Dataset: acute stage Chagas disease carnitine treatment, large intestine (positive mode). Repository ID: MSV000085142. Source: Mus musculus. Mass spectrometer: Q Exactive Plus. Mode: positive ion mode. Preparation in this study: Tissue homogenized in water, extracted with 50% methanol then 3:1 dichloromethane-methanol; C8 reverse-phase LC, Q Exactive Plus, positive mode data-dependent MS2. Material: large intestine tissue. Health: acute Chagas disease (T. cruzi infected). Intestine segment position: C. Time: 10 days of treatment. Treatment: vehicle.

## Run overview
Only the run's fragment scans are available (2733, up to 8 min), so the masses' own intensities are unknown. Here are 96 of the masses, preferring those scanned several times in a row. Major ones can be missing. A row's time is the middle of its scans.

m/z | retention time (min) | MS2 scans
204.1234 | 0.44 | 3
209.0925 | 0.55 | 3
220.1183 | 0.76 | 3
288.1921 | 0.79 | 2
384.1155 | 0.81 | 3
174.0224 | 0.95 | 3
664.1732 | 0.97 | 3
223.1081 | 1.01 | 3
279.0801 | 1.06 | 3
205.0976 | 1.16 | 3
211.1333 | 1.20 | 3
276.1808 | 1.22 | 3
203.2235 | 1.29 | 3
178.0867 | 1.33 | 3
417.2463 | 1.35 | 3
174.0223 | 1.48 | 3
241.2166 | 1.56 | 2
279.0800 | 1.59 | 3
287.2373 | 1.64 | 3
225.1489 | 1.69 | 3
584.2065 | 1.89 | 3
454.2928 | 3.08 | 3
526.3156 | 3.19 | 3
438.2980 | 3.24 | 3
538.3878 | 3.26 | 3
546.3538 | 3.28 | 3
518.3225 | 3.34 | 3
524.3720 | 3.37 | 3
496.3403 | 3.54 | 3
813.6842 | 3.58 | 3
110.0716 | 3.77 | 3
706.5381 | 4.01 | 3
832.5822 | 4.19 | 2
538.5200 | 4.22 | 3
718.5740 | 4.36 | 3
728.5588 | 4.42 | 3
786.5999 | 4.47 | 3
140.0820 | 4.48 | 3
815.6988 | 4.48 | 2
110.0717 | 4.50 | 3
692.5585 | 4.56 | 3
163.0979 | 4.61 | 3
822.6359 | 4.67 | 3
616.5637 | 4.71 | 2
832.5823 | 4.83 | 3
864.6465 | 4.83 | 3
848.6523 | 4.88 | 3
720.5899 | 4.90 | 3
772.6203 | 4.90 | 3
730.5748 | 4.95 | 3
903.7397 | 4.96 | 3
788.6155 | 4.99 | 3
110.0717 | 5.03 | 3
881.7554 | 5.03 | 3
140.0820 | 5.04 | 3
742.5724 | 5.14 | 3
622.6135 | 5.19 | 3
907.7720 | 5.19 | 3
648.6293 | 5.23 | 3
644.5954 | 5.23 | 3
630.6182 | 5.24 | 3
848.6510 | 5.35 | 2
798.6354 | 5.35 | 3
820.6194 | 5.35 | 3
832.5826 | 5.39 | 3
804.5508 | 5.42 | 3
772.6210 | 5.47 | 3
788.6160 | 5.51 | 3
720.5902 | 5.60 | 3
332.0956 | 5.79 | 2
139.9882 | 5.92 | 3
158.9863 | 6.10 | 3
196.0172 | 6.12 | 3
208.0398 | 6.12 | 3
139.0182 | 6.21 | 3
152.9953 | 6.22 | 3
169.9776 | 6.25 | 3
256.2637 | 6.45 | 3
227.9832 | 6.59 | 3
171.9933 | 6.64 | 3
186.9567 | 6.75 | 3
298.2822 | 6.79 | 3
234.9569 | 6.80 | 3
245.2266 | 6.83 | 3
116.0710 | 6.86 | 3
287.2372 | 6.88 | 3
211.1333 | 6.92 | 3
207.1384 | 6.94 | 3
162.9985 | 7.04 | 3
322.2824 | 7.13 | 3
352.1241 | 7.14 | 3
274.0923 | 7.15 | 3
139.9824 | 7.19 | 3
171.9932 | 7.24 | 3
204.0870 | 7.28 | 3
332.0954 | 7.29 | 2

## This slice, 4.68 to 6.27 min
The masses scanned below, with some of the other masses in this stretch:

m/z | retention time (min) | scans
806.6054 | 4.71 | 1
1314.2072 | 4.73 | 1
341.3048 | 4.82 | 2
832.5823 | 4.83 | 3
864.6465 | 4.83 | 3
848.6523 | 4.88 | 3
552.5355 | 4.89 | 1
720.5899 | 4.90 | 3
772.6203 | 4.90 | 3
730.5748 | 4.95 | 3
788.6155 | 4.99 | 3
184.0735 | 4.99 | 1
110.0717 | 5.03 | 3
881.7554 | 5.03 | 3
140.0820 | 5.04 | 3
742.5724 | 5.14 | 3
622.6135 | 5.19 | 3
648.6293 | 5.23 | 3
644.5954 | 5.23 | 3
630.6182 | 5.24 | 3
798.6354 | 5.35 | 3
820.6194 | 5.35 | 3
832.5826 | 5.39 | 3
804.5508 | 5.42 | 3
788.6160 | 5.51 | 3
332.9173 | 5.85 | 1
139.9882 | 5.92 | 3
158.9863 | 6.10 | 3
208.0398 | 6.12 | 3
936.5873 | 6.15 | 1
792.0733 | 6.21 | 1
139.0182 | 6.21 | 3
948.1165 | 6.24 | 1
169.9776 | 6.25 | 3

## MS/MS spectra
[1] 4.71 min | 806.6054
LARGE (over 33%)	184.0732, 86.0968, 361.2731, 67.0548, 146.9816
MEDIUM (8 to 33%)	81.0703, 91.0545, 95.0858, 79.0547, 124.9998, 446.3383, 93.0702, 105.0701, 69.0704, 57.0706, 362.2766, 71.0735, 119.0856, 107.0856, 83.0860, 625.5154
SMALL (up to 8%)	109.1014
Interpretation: Tentative composition C47H85NO7P+.
Peak formulas, by exact mass: 625.5154 C34H74O7P+; 446.3383 C28H46O4+•; 361.2731 C23H37O3+; 184.0732 C5H15NO4P+; 124.9998 C2H6O4P+; 119.0856 C9H11+; 109.1014 C8H13+; 107.0856 C8H11+; 105.0701 C8H9+; 95.0858 C7H11+; 93.0702 C7H9+; 91.0545 C7H7+; 86.0968 C5H12N+; 83.0860 C6H11+; 81.0703 C6H9+; 79.0547 C6H7+; 69.0704 C5H9+; 67.0548 C5H7+; 57.0706 C4H9+

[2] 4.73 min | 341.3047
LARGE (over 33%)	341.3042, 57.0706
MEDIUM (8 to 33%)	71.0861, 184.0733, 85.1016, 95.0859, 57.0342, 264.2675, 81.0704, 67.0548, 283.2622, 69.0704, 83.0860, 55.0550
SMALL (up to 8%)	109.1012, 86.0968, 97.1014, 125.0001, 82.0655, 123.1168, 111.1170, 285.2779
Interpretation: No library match. Formula: undetermined. Fragments with one fitting formula: 123.1168 C9H15+, 111.1170 C8H15+, 109.1012 C8H13+, 97.1014 C7H13+, 95.0859 C7H11+, 86.0968 C5H12N+, 85.1016 C6H13+, 83.0860 C6H11+, 82.0655 C5H8N+, 81.0704 C6H9+, 71.0861 C5H11+, 69.0704 C5H9+, 67.0548 C5H7+, 57.0706 C4H9+, 57.0342 C3H5O+, 55.0550 C4H7+.

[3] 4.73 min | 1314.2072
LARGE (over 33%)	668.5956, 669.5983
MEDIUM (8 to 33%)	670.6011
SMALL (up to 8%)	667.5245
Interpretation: Tentative composition C84H158N2NaO6+. This ion alone may not settle the call. Much of the strong signal is not assigned to this ion.

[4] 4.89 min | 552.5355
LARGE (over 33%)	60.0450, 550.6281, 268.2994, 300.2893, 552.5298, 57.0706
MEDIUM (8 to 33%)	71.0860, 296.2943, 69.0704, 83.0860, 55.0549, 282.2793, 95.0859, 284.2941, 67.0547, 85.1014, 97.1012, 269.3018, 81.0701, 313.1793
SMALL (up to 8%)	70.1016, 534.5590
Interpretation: Tentative composition C35H70NO3+. (p = 0.67).
Peak formulas, by exact mass: 552.5298 C35H70NO3+ (precursor); 300.2893 C18H38NO2+; 296.2943 C19H38NO+; 282.2793 C18H36NO+; 268.2994 C18H38N+; 97.1012 C7H13+; 95.0859 C7H11+; 85.1014 C6H13+; 83.0860 C6H11+; 81.0701 C6H9+; 71.0860 C5H11+; 69.0704 C5H9+; 67.0547 C5H7+; 60.0450 C2H6NO+; 57.0706 C4H9+; 55.0549 C4H7+

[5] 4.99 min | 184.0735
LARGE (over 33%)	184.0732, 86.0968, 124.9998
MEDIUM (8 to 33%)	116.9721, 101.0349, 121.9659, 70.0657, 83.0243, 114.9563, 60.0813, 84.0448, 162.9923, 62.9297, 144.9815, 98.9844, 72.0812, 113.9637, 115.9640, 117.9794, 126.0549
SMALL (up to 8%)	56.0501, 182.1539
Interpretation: [M]+ of C5H15NO4P: Phosphocholine, C[N+](C)(C)CCOP(=O)([O-])O. (p = 0.94).
Possible structures for C5H14NO4P [M]+ (probability): Phosphocholine, C[N+](C)(C)CCOP(=O)([O-])O: 0.94; none of these: 0.06
Peak formulas, by exact mass: 184.0732 C5H15NO4P+ (precursor); 124.9998 C2H6O4P+ (loss of C3H9N); 98.9844 H4O4P+ (loss of C5H11N); 86.0968 C5H12N+ (loss of H3PO4); 84.0448 C4H6NO+; 72.0812 C4H10N+; 70.0657 C4H8N+; 60.0813 C3H10N+ protonated trimethylamine; 56.0501 C3H6N+

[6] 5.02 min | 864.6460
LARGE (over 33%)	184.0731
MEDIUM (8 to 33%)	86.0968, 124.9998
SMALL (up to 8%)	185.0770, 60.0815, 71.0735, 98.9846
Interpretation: C50H91NO8P+; most likely C50H90NO8P as [M+H]+. No structure assigned. (p = 0.99). Likely class: Glycerophospholipids.
Peak formulas, by exact mass: 184.0731 C5H15NO4P+; 124.9998 C2H6O4P+; 86.0968 C5H12N+; 60.0815 C3H10N+

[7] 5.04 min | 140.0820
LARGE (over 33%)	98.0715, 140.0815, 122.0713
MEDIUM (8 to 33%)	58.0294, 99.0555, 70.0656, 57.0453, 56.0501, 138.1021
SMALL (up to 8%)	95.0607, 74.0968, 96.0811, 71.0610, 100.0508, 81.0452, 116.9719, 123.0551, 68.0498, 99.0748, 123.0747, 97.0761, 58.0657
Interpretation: C6H10N3O+; most likely C6H9N3O as [M+H]+. No structure assigned. (p = 0.85).
Peak formulas, by exact mass: 140.0815 C6H10N3O+ (precursor); 123.0551 C6H7N2O+ (loss of NH3); 122.0713 C6H8N3+ (loss of H2O); 100.0508 C3H6N3O+ (loss of C3H4); 99.0555 C4H7N2O+ (loss of C2H3N); 98.0715 C4H8N3+ (loss of C2H2O); 95.0607 C5H7N2+ (loss of CH3NO); 81.0452 C4H5N2+ (loss of C2H5NO); 71.0610 C3H7N2+ (loss of C3H3NO); 70.0656 C4H8N+ (loss of C2H2N2O); 68.0498 C4H6N+ (loss of C2H4N2O); 58.0294 C2H4NO+ (loss of C4H6N2); 57.0453 C2H5N2+ (loss of C4H5NO); 56.0501 C3H6N+ (loss of C3H4N2O)

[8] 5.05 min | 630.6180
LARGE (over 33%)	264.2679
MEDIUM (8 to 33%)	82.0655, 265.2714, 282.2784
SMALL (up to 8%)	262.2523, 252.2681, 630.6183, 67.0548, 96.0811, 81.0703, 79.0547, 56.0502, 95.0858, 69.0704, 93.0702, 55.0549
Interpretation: Ion formula C42H80NO2+; adduct and structure open.

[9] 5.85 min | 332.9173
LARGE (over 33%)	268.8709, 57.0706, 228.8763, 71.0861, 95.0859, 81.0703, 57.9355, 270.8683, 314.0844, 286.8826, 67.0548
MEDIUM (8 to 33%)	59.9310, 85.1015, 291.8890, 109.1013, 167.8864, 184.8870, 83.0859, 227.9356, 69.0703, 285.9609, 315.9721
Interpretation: Likely inorganic or metal-containing ion. (p = 0.65)

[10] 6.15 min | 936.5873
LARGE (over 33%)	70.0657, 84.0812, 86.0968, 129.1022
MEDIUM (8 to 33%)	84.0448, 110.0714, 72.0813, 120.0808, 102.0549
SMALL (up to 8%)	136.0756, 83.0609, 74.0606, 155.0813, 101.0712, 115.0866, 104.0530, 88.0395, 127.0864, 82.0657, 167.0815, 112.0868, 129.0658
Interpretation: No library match. Formula: undetermined. Fragments with one fitting formula: 120.0808 C8H10N+, 110.0714 C5H8N3+, 102.0549 C4H8NO2+, 86.0968 C5H12N+, 84.0812 C5H10N+, 84.0448 C4H6NO+, 83.0609 C4H7N2+, 74.0606 C3H8NO+, 72.0813 C4H10N+, 70.0657 C4H8N+. Often a marker: 120.0808 (phenylalanine immonium), 110.0714 (histidine immonium), 86.0968 (leucine or isoleucine immonium); isomers are possible.

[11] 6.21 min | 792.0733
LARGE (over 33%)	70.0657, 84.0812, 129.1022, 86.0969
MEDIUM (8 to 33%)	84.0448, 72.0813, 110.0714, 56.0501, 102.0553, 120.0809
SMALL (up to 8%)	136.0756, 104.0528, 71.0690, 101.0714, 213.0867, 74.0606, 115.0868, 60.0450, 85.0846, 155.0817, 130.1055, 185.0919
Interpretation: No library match. Formula: undetermined. Fragments with one fitting formula: 120.0809 C8H10N+, 110.0714 C5H8N3+, 102.0553 C4H8NO2+, 86.0969 C5H12N+, 84.0812 C5H10N+, 84.0448 C4H6NO+, 72.0813 C4H10N+, 70.0657 C4H8N+, 56.0501 C3H6N+. Often a marker: 110.0714 (histidine immonium), 86.0969 (leucine or isoleucine immonium), 84.0812 (lysine or pipecolate immonium); isomers are possible.

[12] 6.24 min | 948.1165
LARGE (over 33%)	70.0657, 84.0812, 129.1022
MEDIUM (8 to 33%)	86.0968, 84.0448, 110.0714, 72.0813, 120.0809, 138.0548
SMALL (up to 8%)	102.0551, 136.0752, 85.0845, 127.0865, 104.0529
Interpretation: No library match. Formula: undetermined. Fragments with one fitting formula: 120.0809 C8H10N+, 110.0714 C5H8N3+, 102.0551 C4H8NO2+, 86.0968 C5H12N+, 84.0812 C5H10N+, 84.0448 C4H6NO+, 72.0813 C4H10N+, 70.0657 C4H8N+. Often a marker: 110.0714 (histidine immonium), 86.0968 (leucine or isoleucine immonium), 84.0812 (lysine or pipecolate immonium); isomers are possible.

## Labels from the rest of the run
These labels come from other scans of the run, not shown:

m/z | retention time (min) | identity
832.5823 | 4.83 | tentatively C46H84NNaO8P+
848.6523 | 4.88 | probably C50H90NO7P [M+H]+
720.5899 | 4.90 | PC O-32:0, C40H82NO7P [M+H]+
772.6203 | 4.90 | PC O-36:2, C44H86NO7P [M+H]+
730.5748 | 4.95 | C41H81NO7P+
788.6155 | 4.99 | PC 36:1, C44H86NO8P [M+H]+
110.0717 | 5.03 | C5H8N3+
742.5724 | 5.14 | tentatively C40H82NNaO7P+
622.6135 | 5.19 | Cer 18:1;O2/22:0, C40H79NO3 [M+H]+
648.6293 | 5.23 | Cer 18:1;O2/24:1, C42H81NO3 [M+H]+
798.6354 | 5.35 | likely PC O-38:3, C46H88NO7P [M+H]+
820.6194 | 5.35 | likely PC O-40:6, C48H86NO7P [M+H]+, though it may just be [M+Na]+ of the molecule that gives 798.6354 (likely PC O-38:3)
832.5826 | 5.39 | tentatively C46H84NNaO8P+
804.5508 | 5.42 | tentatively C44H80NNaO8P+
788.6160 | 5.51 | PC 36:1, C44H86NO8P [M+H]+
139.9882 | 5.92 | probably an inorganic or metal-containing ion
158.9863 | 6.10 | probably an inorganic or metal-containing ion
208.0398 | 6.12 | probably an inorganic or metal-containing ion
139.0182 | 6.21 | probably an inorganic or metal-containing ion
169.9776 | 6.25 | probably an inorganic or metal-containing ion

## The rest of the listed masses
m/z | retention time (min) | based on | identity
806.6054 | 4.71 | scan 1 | tentatively C47H85NO7P+
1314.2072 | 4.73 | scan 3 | tentatively C84H158N2NaO6+ (the spectrum may be mixed)
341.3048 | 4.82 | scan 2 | unknown
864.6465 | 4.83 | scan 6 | probably C50H90NO8P [M+H]+
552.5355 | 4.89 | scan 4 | tentatively C35H70NO3+
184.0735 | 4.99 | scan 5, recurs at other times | Phosphocholine, C5H15NO4P [M]+ (perhaps background, or a peak's tail)
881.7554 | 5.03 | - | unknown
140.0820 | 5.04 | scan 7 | probably C6H9N3O [M+H]+
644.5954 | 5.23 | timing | probably [M+Na]+ of the molecule that gives 622.6135 (Cer 18:1;O2/22:0)
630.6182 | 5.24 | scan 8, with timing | probably [M+H-H2O]+ of the molecule that gives 648.6293 (Cer 18:1;O2/24:1)
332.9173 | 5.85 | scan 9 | probably an inorganic or metal-containing ion
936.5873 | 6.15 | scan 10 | unknown
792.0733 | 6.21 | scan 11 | unknown
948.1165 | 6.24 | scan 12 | unknown

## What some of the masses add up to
- At 5.19 min, 2 masses probably come from one molecule, Cer 18:1;O2/22:0 (C40H79NO3): 622.6135 [M+H]+ and 644.5954 [M+Na]+.
- At 5.23 min, 2 masses probably come from one molecule, Cer 18:1;O2/24:1 (C42H81NO3): 648.6293 [M+H]+ and 630.6182 [M+H-H2O]+.